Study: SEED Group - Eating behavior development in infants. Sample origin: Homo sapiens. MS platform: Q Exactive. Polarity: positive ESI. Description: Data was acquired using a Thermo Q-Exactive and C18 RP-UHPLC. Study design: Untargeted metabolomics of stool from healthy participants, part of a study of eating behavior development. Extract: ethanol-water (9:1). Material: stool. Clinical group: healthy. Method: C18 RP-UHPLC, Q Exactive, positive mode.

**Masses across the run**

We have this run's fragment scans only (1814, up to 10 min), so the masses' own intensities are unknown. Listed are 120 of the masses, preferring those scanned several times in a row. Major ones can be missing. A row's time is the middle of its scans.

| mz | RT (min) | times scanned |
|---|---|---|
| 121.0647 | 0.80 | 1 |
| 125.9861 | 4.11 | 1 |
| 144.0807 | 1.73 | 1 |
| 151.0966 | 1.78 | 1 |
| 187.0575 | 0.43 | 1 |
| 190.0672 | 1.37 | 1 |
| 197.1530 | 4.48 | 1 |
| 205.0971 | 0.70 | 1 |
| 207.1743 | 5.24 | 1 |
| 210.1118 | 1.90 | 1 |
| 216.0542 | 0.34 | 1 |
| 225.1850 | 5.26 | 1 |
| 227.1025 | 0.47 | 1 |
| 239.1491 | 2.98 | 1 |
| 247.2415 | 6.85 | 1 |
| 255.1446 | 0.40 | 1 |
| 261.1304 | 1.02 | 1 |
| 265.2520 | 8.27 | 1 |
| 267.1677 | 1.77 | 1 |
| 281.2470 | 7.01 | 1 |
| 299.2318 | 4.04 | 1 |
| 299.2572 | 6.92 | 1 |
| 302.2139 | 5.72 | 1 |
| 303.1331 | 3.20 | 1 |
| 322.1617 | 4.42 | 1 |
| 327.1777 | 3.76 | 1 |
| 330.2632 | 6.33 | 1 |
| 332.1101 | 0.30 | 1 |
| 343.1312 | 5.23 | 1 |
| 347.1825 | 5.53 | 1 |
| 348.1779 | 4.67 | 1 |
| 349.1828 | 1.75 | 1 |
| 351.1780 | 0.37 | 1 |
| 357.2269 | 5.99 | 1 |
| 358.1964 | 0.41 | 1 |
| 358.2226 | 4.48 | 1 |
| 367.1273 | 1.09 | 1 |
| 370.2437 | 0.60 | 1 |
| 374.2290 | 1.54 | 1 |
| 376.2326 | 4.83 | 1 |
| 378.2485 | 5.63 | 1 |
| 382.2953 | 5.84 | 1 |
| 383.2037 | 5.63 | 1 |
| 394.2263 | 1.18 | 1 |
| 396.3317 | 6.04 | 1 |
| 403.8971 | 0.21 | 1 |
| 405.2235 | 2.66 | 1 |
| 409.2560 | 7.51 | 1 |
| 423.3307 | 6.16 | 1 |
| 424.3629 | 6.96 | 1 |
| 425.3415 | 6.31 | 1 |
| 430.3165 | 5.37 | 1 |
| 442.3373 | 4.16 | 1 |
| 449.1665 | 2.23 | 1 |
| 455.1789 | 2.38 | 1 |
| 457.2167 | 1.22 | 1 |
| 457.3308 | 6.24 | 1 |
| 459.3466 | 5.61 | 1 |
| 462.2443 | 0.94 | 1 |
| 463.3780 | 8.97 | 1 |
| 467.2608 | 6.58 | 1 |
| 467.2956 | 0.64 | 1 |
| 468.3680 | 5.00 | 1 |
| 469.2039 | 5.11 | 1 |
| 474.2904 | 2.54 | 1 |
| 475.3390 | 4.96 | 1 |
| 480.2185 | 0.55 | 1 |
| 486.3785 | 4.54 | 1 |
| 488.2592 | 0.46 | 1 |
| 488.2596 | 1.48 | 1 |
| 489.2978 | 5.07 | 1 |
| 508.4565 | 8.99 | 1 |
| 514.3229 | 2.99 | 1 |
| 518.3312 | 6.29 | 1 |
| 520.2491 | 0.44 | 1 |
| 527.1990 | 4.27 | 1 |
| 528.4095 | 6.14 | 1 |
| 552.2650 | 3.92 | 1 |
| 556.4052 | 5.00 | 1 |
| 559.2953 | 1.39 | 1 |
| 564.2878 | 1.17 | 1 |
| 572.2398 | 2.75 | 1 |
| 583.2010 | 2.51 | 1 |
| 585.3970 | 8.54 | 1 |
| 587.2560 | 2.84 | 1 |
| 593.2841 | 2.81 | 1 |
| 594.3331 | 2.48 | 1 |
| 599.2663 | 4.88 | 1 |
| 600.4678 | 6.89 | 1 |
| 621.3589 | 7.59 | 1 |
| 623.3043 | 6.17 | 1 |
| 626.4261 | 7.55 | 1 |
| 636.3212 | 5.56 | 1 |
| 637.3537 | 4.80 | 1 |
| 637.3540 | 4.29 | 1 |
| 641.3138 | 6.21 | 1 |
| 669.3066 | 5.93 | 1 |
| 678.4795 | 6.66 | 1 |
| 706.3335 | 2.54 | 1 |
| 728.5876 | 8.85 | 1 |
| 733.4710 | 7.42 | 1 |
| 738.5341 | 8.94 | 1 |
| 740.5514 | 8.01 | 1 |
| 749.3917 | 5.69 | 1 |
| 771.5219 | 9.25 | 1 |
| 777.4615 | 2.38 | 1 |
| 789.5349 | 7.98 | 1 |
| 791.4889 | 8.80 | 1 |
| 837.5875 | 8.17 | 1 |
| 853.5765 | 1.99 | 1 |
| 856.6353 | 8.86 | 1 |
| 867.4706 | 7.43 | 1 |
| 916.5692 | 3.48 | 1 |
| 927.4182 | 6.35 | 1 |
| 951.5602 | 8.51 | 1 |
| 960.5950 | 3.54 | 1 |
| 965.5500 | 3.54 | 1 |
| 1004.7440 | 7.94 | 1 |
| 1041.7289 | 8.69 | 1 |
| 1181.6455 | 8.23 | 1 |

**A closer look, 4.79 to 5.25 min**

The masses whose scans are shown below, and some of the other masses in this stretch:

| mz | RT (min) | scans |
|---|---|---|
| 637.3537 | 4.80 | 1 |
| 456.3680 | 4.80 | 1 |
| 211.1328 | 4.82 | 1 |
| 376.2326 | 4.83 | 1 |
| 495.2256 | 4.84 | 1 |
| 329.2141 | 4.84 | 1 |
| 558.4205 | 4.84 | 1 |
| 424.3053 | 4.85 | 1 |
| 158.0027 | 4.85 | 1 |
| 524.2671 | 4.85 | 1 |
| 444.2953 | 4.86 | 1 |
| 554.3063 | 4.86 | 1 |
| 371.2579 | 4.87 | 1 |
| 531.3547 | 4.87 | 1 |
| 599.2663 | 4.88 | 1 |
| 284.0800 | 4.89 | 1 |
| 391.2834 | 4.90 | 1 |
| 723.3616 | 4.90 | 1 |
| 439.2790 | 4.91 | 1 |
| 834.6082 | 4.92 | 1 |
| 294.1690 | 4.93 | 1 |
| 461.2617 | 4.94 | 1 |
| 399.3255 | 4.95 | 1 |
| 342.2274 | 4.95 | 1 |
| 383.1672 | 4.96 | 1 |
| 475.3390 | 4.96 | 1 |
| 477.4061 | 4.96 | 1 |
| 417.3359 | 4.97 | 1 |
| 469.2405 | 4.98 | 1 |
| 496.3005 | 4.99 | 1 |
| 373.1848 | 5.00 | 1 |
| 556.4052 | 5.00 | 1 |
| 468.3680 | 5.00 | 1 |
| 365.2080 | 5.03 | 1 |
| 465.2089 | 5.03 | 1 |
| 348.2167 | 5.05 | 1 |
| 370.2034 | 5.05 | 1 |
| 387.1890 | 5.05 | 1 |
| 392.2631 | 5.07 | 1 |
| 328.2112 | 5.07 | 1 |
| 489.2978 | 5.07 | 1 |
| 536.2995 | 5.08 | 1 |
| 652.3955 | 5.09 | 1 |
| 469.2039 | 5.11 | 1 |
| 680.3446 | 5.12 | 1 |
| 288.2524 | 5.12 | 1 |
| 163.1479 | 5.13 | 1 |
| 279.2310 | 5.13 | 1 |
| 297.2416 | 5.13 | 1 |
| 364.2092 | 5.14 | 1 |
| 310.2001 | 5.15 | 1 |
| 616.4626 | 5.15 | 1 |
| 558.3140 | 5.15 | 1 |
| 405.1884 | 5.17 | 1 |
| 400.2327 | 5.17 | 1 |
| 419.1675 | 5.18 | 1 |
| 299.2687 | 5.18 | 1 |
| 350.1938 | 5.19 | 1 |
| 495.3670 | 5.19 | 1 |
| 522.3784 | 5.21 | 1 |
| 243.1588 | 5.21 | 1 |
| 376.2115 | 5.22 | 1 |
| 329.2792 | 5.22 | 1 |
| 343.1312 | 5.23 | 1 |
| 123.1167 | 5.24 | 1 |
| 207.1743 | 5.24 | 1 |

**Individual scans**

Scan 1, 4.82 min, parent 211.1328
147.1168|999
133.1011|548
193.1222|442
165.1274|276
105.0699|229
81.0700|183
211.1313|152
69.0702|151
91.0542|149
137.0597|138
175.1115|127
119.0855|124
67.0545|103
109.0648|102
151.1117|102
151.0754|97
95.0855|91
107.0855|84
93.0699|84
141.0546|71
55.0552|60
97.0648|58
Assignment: The ion is C12H19O3+. Estimated probability 1.00.
Peak formulas, by exact mass:
55.0552 = C4H7+
67.0545 = C5H7+
69.0702 = C5H9+
81.0700 = C6H9+
91.0542 = C7H7+
93.0699 = C7H9+
95.0855 = C7H11+
97.0648 = C6H9O+
105.0699 = C8H9+
107.0855 = C8H11+
109.0648 = C7H9O+
119.0855 = C9H11+ (C3H8O3 lost)
137.0597 = C8H9O2+ (C4H10O lost)
141.0546 = C7H9O3+ (C5H10 lost)
147.1168 = C11H15+ (CH2O2 + H2O lost)
151.0754 = C9H11O2+ (C3H8O lost)
151.1117 = C10H15O+ (C2H4O2 lost)
165.1274 = C11H17O+ (CH2O2 lost)
175.1115 = C12H15O+ (2 H2O lost)
193.1222 = C12H17O2+ (H2O lost)
211.1313 = precursor

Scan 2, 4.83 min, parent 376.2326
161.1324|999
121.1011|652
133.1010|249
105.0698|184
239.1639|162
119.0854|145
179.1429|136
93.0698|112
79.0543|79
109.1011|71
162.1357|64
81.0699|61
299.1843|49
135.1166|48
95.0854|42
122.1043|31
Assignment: Likely formula C18H30O7 ([M+NH4]+, ion C18H34NO7+). Estimated probability 1.00.
Peak formulas, by exact mass:
79.0543 = C6H7+
81.0699 = C6H9+
93.0698 = C7H9+
95.0854 = C7H11+
105.0698 = C8H9+
109.1011 = C8H13+
119.0854 = C9H11+
121.1011 = C9H13+
135.1166 = C10H15+
161.1324 = C12H17+
179.1429 = C12H19O+
239.1639 = C14H23O3+
299.1843 = C16H27O5+ (C2H7NO2 lost)

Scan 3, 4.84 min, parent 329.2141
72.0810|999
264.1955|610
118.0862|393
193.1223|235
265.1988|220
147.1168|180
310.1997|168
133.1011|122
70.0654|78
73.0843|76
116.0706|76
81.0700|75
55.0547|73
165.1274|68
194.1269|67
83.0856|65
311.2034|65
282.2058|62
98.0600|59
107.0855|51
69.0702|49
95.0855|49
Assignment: Fragments with one fitting formula: 165.1274 C11H17O+, 118.0862 C5H12NO2+, 116.0706 C5H10NO2+, 107.0855 C8H11+, 98.0600 C5H8NO+, 83.0856 C6H11+, 81.0700 C6H9+, 72.0810 C4H10N+, 70.0654 C4H8N+, 55.0547 C4H7+.

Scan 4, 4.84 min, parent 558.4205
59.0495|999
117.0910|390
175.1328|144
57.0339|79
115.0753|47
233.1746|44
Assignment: PPG (9), CC(O)COC(C)COC(C)COC(C)COC(C)COC(C)COC(C)COC(C)COC(C)CO; C27H56O10, [M+NH4]+. No standard was run. Estimated probability 0.97. Likely class: Organooxygen compounds.
Peak formulas, by exact mass:
57.0339 = C3H5O+
59.0495 = C3H7O+
115.0753 = C6H11O2+
117.0910 = C6H13O2+
175.1328 = C9H19O3+
233.1746 = C12H25O4+
Chance of each structure for C27H56O10 [M+NH4]+:
97% PPG (9), CC(O)COC(C)COC(C)COC(C)COC(C)COC(C)COC(C)COC(C)COC(C)CO
3% other

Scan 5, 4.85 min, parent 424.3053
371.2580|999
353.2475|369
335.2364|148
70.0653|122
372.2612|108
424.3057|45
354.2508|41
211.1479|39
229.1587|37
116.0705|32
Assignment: [M+NH4]+ of C24H38O5; probably 3-Dehydrocholic acid, CC(CCC(=O)O)C1CCC2C3C(O)CC4CC(=O)CCC4(C)C3CC(O)C12C or a near isomer. Estimated probability 0.88. Likely class: Steroids and steroid derivatives.
Peak formulas, by exact mass:
335.2364 = C24H31O+
353.2475 = C24H33O2+
371.2580 = C24H35O3+ (2 H2O + NH3 lost)
424.3057 = precursor
Chance of each structure for C24H38O5 [M+NH4]+:
31% 3-Dehydrocholic acid, CC(CCC(=O)O)C1CCC2C3C(O)CC4CC(=O)CCC4(C)C3CC(O)C12C
69% other

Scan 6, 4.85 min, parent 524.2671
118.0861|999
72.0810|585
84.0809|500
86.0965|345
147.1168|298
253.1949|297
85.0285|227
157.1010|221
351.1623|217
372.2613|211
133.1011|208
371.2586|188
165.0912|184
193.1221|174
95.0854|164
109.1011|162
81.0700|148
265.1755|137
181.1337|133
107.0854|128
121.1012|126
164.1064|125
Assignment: Ion formula probably C27H42NO7S+. A better scan would help confirm this. Estimated probability 0.81.
Peak formulas, by exact mass:
72.0810 = C4H10N+
81.0700 = C6H9+
84.0809 = C5H10N+
85.0285 = C4H5O2+
86.0965 = C5H12N+
95.0854 = C7H11+
107.0854 = C8H11+
109.1011 = C8H13+
118.0861 = C5H12NO2+
121.1012 = C9H13+
147.1168 = C11H15+
157.1010 = C12H13+
164.1064 = C10H14NO+
165.0912 = C10H13O2+
193.1221 = C12H17O2+
253.1949 = C19H25+
351.1623 = C19H27O4S+
371.2586 = C24H35O3+

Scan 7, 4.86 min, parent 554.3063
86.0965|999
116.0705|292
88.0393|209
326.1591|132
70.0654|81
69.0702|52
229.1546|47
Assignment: Fragments with one fitting formula: 116.0705 C5H10NO2+, 88.0393 C3H6NO2+, 86.0965 C5H12N+, 70.0654 C4H8N+, 69.0702 C5H9+. Often a marker: 86.0965 (leucine or isoleucine immonium); isomers are possible. Tentative formulas, best first: C27H44N3O9+, score 0.13.

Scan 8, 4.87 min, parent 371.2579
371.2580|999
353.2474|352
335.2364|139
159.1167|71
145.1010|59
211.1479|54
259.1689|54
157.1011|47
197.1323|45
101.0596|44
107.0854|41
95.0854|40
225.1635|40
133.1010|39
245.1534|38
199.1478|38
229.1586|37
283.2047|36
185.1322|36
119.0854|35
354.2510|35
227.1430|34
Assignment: Elutes with scan 5, and the two masses fit one molecule, C24H38O5, as [M+NH4]+ there and [M+H-2H2O]+ here. The ion is then C24H35O3+.
Peak formulas, by exact mass:
95.0854 = C7H11+
101.0596 = C5H9O2+
107.0854 = C8H11+
119.0854 = C9H11+
145.1010 = C11H13+
157.1011 = C12H13+
159.1167 = C12H15+
185.1322 = C14H17+
197.1323 = C15H17+
199.1478 = C15H19+
211.1479 = C16H19+
225.1635 = C17H21+
227.1430 = C16H19O+
229.1586 = C16H21O+
245.1534 = C16H21O2+
259.1689 = C17H23O2+
283.2047 = C20H27O+ (C4H8O2 lost)
335.2364 = C24H31O+ (2 H2O lost)
353.2474 = C24H33O2+ (H2O lost)
371.2580 = precursor

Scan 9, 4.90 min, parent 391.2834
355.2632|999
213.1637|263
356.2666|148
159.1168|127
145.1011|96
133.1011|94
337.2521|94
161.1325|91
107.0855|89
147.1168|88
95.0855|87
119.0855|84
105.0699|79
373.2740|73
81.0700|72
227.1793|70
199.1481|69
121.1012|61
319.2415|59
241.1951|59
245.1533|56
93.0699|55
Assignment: Level 2: cholic acid | C24H40O5 | [M+H-H2O]+ | CC(CCC(=O)O)C1CCC2C3C(O)CC4CC(O)CCC4(C)C3CC(O)C12C The isomer 1,3,12-Trihydroxycholan-24-oic acid (CC(CCC(=O)O)C1CCC2C3CCC4CC(O)CC(O)C4(C)C3CC(O)C12C) fits about as well. Compound class: Lipids and lipid-like molecules > Steroids and steroid derivatives.
Peak formulas, by exact mass:
95.0855 = C7H11+
105.0699 = C8H9+
107.0855 = C8H11+
119.0855 = C9H11+
121.1012 = C9H13+
145.1011 = C11H13+
147.1168 = C11H15+
159.1168 = C12H15+
161.1325 = C12H17+
199.1481 = C15H19+
213.1637 = C16H21+
227.1793 = C17H23+
241.1951 = C18H25+
245.1533 = C16H21O2+
319.2415 = C24H31+
337.2521 = C24H33O+ (3 H2O lost)
355.2632 = C24H35O2+ (2 H2O lost)

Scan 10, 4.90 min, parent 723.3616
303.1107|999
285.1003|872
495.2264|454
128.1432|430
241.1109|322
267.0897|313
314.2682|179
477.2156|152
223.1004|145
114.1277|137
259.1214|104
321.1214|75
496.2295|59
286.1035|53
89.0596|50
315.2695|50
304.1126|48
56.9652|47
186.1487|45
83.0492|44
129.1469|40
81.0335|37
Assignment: Fragments with one fitting formula: 128.1432 C8H18N+, 114.1277 C7H16N+, 89.0596 C4H9O2+.

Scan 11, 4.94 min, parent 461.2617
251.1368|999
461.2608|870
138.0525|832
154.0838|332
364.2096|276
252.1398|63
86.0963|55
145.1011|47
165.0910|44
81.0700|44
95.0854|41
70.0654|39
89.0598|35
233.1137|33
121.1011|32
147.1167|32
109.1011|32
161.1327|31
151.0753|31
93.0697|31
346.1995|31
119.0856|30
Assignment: Likely formula C23H38N2O6 ([M+Na]+, ion C23H38N2NaO6+). Estimated probability 0.87.
Peak formulas, by exact mass:
81.0700 = C6H9+
86.0963 = C5H12N+
95.0854 = C7H11+
138.0525 = C5H9NNaO2+
145.1011 = C11H13+
154.0838 = C6H13NNaO2+
165.0910 = C10H13O2+
251.1368 = C11H20N2NaO3+
364.2096 = C18H31NNaO5+ (C5H7NO lost)
461.2608 = precursor

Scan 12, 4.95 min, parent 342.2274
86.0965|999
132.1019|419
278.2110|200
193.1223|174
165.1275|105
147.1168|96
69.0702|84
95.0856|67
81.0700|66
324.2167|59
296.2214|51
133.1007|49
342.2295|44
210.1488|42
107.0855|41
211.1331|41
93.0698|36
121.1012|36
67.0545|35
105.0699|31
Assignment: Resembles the [M+H]+ spectrum of FA 12:2 amide of leucine (m/z 310.2377); the precursor differs by +O2. Likely C18H31NO5, observed as [M+H]+. The formula is firmer than the structure.
Peak formulas, by exact mass:
67.0545 = C5H7+
69.0702 = C5H9+
81.0700 = C6H9+
86.0965 = C5H12N+
93.0698 = C7H9+
95.0856 = C7H11+
105.0699 = C8H9+
107.0855 = C8H11+
121.1012 = C9H13+
132.1019 = C6H14NO2+
193.1223 = C12H17O2+
211.1331 = C12H19O3+
296.2214 = C17H30NO3+ (CH2O2 lost)
342.2295 = precursor

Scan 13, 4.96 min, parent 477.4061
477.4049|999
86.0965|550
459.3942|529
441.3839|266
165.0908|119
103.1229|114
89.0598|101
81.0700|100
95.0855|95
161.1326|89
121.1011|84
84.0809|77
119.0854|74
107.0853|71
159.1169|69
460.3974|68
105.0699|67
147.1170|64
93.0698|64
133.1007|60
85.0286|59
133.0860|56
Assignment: Likely formula C29H52N2O3 ([M+H]+, ion C29H53N2O3+). Estimated probability 0.93. Likely class: Steroids and steroid derivatives.
Peak formulas, by exact mass:
81.0700 = C6H9+
84.0809 = C5H10N+
85.0286 = C4H5O2+
86.0965 = C5H12N+
93.0698 = C7H9+
95.0855 = C7H11+
103.1229 = C5H15N2+
105.0699 = C8H9+
107.0853 = C8H11+
119.0854 = C9H11+
121.1011 = C9H13+
147.1170 = C11H15+
159.1169 = C12H15+
161.1326 = C12H17+
165.0908 = C10H13O2+
441.3839 = C29H49N2O+ (2 H2O lost)
459.3942 = C29H51N2O2+ (H2O lost)
477.4049 = precursor
Chance of each structure for C29H52N2O3 [M+H]+:
19% CC(CCC(=O)NCCCCCN)C1CCC2C3CC(O)C4CC(O)CCC4(C)C3CCC12C (in silico)
81% other

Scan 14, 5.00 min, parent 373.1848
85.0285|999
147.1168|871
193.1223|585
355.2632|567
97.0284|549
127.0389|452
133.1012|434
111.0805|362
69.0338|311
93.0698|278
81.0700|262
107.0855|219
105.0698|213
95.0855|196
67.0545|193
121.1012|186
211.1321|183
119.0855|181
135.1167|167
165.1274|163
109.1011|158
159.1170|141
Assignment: Ion formula probably C18H29O8+. Another ion of the same compound would help confirm this. Estimated probability 0.86.
Peak formulas, by exact mass:
67.0545 = C5H7+
69.0338 = C4H5O+
81.0700 = C6H9+
85.0285 = C4H5O2+
93.0698 = C7H9+
95.0855 = C7H11+
97.0284 = C5H5O2+
105.0698 = C8H9+
107.0855 = C8H11+
109.1011 = C8H13+
111.0805 = C7H11O+
119.0855 = C9H11+
121.1012 = C9H13+
127.0389 = C6H7O3+
135.1167 = C10H15+
147.1168 = C11H15+
159.1170 = C12H15+
165.1274 = C11H17O+
193.1223 = C12H17O2+
211.1321 = C12H19O3+

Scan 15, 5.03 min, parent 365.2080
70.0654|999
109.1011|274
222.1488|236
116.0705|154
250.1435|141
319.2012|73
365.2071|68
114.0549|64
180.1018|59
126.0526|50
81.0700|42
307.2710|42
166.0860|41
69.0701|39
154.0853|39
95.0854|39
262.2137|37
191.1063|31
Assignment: Likely formula C19H28N2O5 ([M+H]+, ion C19H29N2O5+). Estimated probability 0.76.
Peak formulas, by exact mass:
70.0654 = C4H8N+
81.0700 = C6H9+
109.1011 = C8H13+
114.0549 = C5H8NO2+
116.0705 = C5H10NO2+
166.0860 = C9H12NO2+
180.1018 = C10H14NO2+
222.1488 = C13H20NO2+
250.1435 = C14H20NO3+
319.2012 = C18H27N2O3+ (CH2O2 lost)
365.2071 = precursor

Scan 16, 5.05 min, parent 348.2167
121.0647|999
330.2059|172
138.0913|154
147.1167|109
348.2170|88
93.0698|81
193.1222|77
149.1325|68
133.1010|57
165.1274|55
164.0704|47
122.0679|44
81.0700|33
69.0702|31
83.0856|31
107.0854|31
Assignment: Likely formula C20H29NO4 ([M+H]+, ion C20H30NO4+). Estimated probability 0.85.
Peak formulas, by exact mass:
93.0698 = C7H9+
121.0647 = C8H9O+
138.0913 = C8H12NO+
147.1167 = C11H15+
149.1325 = C11H17+
164.0704 = C9H10NO2+
165.1274 = C11H17O+
193.1222 = C12H17O2+
330.2059 = C20H28NO3+ (H2O lost)
348.2170 = precursor

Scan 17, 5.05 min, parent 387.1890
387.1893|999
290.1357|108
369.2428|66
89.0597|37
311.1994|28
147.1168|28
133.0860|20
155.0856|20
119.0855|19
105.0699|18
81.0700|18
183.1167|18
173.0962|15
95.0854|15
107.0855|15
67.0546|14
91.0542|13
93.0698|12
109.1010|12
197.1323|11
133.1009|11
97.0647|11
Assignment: Comes out with scan 15, and the two masses fit one molecule, C19H28N2O5, as [M+H]+ there and [M+Na]+ here. From this scan alone: Fragments with one fitting formula: 155.0856 C12H11+, 147.1168 C11H15+, 119.0855 C9H11+, 109.1010 C8H13+, 107.0855 C8H11+, 105.0699 C8H9+, 97.0647 C6H9O+, 95.0854 C7H11+, 93.0698 C7H9+, 91.0542 C7H7+, 89.0597 C4H9O2+, 81.0700 C6H9+, 67.0546 C5H7+. Often a marker: 89.0597 (polyethylene glycol unit); isomers are possible.

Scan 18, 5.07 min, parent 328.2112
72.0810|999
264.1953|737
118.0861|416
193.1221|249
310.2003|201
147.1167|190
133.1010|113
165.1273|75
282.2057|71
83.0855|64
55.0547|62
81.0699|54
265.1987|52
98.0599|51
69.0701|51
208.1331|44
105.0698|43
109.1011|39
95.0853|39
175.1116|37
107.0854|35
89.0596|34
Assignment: The ion is C17H30NO5+. Estimated probability 0.99.
Peak formulas, by exact mass:
55.0547 = C4H7+
69.0701 = C5H9+
72.0810 = C4H10N+
81.0699 = C6H9+
83.0855 = C6H11+
98.0599 = C5H8NO+
105.0698 = C8H9+
118.0861 = C5H12NO2+
147.1167 = C11H15+
165.1273 = C11H17O+
193.1221 = C12H17O2+
208.1331 = C12H18NO2+
264.1953 = C16H26NO2+ (CH2O2 + H2O lost)
282.2057 = C16H28NO3+ (CH2O2 lost)
310.2003 = C17H28NO4+ (H2O lost)

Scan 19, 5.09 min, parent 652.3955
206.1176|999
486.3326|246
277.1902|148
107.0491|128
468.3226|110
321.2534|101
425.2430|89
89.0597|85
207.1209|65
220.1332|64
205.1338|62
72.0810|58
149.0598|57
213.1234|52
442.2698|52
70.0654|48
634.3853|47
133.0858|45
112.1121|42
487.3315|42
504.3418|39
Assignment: Fragments with one fitting formula: 107.0491 C7H7O+, 89.0597 C4H9O2+, 72.0810 C4H10N+. Tentative formulas, best first: C37H54N3O7+, score 0.22.

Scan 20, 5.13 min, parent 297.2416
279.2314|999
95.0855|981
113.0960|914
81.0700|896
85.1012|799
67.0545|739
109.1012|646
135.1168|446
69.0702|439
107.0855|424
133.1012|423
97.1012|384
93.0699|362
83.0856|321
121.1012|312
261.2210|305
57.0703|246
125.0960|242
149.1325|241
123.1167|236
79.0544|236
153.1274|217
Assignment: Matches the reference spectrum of FA 18:2;O: C18H32O3, ion [M+H]+. The places of the oxygens and of any double bond are not determined. Compound class: fatty acid.
Peak formulas, by exact mass:
57.0703 = C4H9+
67.0545 = C5H7+
69.0702 = C5H9+
79.0544 = C6H7+
81.0700 = C6H9+
83.0856 = C6H11+
85.1012 = C6H13+
93.0699 = C7H9+
95.0855 = C7H11+
97.1012 = C7H13+
107.0855 = C8H11+
109.1012 = C8H13+
121.1012 = C9H13+
123.1167 = C9H15+
125.0960 = C8H13O+
135.1168 = C10H15+
149.1325 = C11H17+
153.1274 = C10H17O+
261.2210 = C18H29O+ (2 H2O lost)
279.2314 = C18H31O2+ (H2O lost)

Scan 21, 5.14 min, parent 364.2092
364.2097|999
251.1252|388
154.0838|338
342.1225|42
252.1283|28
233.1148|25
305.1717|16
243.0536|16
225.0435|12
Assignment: Likely formula C18H31NO5 ([M+Na]+, ion C18H31NNaO5+). Estimated probability 0.97. Likely class: Carboxylic acids and derivatives.
Peak formulas, by exact mass:
154.0838 = C6H13NNaO2+
233.1148 = C12H18NaO3+
251.1252 = C12H20NaO4+
305.1717 = C16H26NaO4+ (C2H5NO lost)
364.2097 = precursor

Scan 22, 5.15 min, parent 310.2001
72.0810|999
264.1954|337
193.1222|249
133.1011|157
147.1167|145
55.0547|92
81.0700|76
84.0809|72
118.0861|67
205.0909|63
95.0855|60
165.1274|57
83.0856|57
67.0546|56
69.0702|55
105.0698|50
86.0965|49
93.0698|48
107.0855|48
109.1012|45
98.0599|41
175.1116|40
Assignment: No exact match. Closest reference: FA 12:2 amide of valine ([M+H]+ 296.2220), shifted by +13.9793 (+O -H2). Formula C17H27NO4, [M+H]+. The formula is firmer than the structure.
Peak formulas, by exact mass:
55.0547 = C4H7+
67.0546 = C5H7+
69.0702 = C5H9+
72.0810 = C4H10N+
81.0700 = C6H9+
83.0856 = C6H11+
93.0698 = C7H9+
95.0855 = C7H11+
98.0599 = C5H8NO+
105.0698 = C8H9+
107.0855 = C8H11+
109.1012 = C8H13+
118.0861 = C5H12NO2+
165.1274 = C11H17O+
175.1116 = C12H15O+
193.1222 = C12H17O2+
264.1954 = C16H26NO2+ (CH2O2 lost)

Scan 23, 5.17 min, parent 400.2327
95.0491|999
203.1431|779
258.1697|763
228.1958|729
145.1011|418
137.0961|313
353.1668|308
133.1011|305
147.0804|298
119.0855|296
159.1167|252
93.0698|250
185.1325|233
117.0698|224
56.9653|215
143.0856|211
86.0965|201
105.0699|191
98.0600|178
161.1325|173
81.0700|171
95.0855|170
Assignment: The ion is C20H34NO7+. Estimated probability 0.99.
Peak formulas, by exact mass:
81.0700 = C6H9+
93.0698 = C7H9+
95.0491 = C6H7O+
95.0855 = C7H11+
105.0699 = C8H9+
117.0698 = C9H9+
119.0855 = C9H11+
137.0961 = C9H13O+
143.0856 = C11H11+
145.1011 = C11H13+
147.0804 = C10H11O+
159.1167 = C12H15+
161.1325 = C12H17+
185.1325 = C14H17+
203.1431 = C14H19O+
228.1958 = C13H26NO2+
258.1697 = C13H24NO4+

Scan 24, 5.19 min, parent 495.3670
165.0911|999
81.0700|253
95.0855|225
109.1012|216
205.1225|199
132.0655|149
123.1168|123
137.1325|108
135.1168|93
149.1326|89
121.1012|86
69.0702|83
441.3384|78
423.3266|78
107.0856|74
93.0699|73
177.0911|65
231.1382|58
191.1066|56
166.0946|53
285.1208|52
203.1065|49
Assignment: Likely formula C29H50O6 ([M+H]+, ion C29H51O6+). Estimated probability 0.91. Likely class: Prenol lipids.
Peak formulas, by exact mass:
69.0702 = C5H9+
81.0700 = C6H9+
93.0699 = C7H9+
95.0855 = C7H11+
107.0856 = C8H11+
109.1012 = C8H13+
121.1012 = C9H13+
123.1168 = C9H15+
135.1168 = C10H15+
137.1325 = C10H17+
149.1326 = C11H17+
165.0911 = C10H13O2+
177.0911 = C11H13O2+
191.1066 = C12H15O2+
203.1065 = C13H15O2+
205.1225 = C13H17O2+
231.1382 = C15H19O2+
423.3266 = C29H43O2+
441.3384 = C29H45O3+ (3 H2O lost)

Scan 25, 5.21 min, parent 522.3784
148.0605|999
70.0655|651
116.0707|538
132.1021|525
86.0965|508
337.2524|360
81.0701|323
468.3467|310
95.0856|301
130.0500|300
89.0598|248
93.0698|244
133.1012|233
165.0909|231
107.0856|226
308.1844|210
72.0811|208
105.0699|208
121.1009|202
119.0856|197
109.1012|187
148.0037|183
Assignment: Likely formula C30H51NO6 ([M+H]+, ion C30H52NO6+). Estimated probability 0.92. Likely class: Steroids and steroid derivatives.
Peak formulas, by exact mass:
70.0655 = C4H8N+
72.0811 = C4H10N+
81.0701 = C6H9+
86.0965 = C5H12N+
93.0698 = C7H9+
95.0856 = C7H11+
105.0699 = C8H9+
107.0856 = C8H11+
109.1012 = C8H13+
116.0707 = C5H10NO2+
119.0856 = C9H11+
121.1009 = C9H13+
130.0500 = C5H8NO3+
132.1021 = C6H14NO2+
148.0605 = C5H10NO4+
165.0909 = C10H13O2+
308.1844 = C17H26NO4+
468.3467 = C30H46NO3+ (3 H2O lost)

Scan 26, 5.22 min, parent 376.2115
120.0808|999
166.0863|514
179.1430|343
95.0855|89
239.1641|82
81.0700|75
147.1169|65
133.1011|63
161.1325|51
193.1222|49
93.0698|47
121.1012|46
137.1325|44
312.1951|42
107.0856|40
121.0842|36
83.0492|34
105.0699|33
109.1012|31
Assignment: Likely formula C21H29NO5 ([M+H]+, ion C21H30NO5+). Estimated probability 0.91. Likely class: Carboxylic acids and derivatives.
Peak formulas, by exact mass:
81.0700 = C6H9+
93.0698 = C7H9+
95.0855 = C7H11+
120.0808 = C8H10N+
121.1012 = C9H13+
137.1325 = C10H17+
147.1169 = C11H15+
161.1325 = C12H17+
166.0863 = C9H12NO2+
179.1430 = C12H19O+
193.1222 = C12H17O2+
239.1641 = C14H23O3+
312.1951 = C20H26NO2+ (CH2O2 + H2O lost)

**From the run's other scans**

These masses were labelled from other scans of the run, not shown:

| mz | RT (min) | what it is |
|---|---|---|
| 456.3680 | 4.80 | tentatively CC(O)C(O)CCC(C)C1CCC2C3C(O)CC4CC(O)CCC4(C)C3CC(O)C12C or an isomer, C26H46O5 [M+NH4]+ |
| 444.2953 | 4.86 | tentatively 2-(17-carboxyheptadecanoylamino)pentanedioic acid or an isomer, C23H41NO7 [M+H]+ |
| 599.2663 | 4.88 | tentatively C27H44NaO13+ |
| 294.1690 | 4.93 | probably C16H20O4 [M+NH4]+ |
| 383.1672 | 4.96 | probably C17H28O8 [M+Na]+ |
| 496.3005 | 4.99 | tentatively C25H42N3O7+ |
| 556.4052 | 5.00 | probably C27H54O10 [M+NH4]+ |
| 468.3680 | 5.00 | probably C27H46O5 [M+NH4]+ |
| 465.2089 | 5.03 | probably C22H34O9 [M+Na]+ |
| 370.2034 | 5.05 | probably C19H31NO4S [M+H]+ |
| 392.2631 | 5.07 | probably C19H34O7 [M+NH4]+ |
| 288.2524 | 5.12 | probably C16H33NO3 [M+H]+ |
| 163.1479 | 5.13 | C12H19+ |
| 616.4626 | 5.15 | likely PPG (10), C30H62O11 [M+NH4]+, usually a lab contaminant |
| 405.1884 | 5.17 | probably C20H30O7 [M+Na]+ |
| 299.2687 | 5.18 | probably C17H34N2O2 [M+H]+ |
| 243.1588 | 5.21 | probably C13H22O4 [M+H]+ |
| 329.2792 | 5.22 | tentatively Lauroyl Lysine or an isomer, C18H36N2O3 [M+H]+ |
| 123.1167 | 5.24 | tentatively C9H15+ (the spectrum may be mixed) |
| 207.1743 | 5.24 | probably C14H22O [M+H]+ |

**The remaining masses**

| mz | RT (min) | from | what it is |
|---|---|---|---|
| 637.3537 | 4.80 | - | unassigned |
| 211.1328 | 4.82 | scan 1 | C12H19O3+ |
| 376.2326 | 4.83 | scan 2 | probably C18H30O7 [M+NH4]+ |
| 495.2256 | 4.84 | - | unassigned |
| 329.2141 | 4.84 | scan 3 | unassigned |
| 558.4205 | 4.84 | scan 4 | PPG (9), C27H56O10 [M+NH4]+, usually a lab contaminant |
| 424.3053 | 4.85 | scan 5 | likely 3-Dehydrocholic acid or an isomer, C24H38O5 [M+NH4]+ |
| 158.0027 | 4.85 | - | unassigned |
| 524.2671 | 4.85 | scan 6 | tentatively C27H42NO7S+ |
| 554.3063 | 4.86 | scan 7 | unassigned |
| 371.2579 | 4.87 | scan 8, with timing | probably [M+H-2H2O]+ of the molecule that gives 424.3053 (likely 3-Dehydrocholic acid or an isomer) |
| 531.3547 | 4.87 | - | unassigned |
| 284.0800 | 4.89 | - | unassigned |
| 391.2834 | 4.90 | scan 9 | putatively cholic acid or an isomer, C24H40O5 [M+H-H2O]+ |
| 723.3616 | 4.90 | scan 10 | unassigned |
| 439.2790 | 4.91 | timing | probably [M+H]+ of the molecule that gives 461.2617 (C23H38N2O6) |
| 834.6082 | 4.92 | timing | probably [2M+NH4]+ of the molecule that gives 391.2834 (putatively cholic acid or an isomer) |
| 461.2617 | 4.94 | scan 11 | probably C23H38N2O6 [M+Na]+ |
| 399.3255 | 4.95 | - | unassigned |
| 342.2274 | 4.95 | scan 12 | probably C18H31NO5 [M+H]+ |
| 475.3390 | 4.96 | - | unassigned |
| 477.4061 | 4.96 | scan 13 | probably C29H52N2O3 [M+H]+ |
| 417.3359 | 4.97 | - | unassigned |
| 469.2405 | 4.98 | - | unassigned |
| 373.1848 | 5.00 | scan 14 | tentatively C18H29O8+ |
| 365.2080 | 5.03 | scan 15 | probably C19H28N2O5 [M+H]+ |
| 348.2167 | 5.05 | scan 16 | probably C20H29NO4 [M+H]+ |
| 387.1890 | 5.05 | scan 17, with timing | probably [M+Na]+ of the molecule that gives 365.2080 (C19H28N2O5) |
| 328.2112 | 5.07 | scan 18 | C17H30NO5+ |
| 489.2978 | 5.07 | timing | probably [M+K]+ of the molecule that gives 468.3680 (C27H46O5) |
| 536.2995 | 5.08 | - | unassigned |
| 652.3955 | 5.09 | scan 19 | unassigned |
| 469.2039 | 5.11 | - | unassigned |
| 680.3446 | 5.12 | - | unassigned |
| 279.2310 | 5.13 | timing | probably [M+H-H2O]+ of the molecule that gives 297.2416 (putatively FA 18:2;O) |
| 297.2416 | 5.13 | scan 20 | putatively FA 18:2;O, C18H32O3 [M+H]+ |
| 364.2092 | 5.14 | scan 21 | probably C18H31NO5 [M+Na]+ |
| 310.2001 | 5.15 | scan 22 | probably C17H27NO4 [M+H]+ |
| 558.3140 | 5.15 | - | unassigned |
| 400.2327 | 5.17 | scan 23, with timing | probably [M+NH4]+ of the molecule that gives 405.1884 (C20H30O7) |
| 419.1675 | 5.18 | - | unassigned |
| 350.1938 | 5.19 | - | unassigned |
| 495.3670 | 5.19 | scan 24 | probably C29H50O6 [M+H]+ |
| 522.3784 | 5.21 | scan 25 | probably C30H51NO6 [M+H]+ |
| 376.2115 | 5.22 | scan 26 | probably C21H29NO5 [M+H]+ |
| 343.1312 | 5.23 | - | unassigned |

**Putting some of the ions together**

- At 4.85 min, 2 masses probably come from one molecule, likely 3-Dehydrocholic acid or an isomer (C24H38O5): 424.3053 [M+NH4]+ and 371.2579 [M+H-2H2O]+.
- At 4.90 min, 2 masses probably come from one molecule, putatively cholic acid or an isomer (C24H40O5): 391.2834 [M+H-H2O]+ and 834.6082 [2M+NH4]+.
- At 4.94 min, 2 masses probably come from one molecule, C23H38N2O6: 461.2617 [M+Na]+ and 439.2790 [M+H]+.
- At 5.00 min, 2 masses probably come from one molecule, C27H46O5: 468.3680 [M+NH4]+ and 489.2978 [M+K]+.
- At 5.03 min, 2 masses probably come from one molecule, C19H28N2O5: 365.2080 [M+H]+ and 387.1890 [M+Na]+.
- At 5.13 min, 2 masses probably come from one molecule, putatively FA 18:2;O (C18H32O3): 297.2416 [M+H]+ and 279.2310 [M+H-H2O]+.
- At 5.17 min, 2 masses probably come from one molecule, C20H30O7: 405.1884 [M+Na]+ and 400.2327 [M+NH4]+.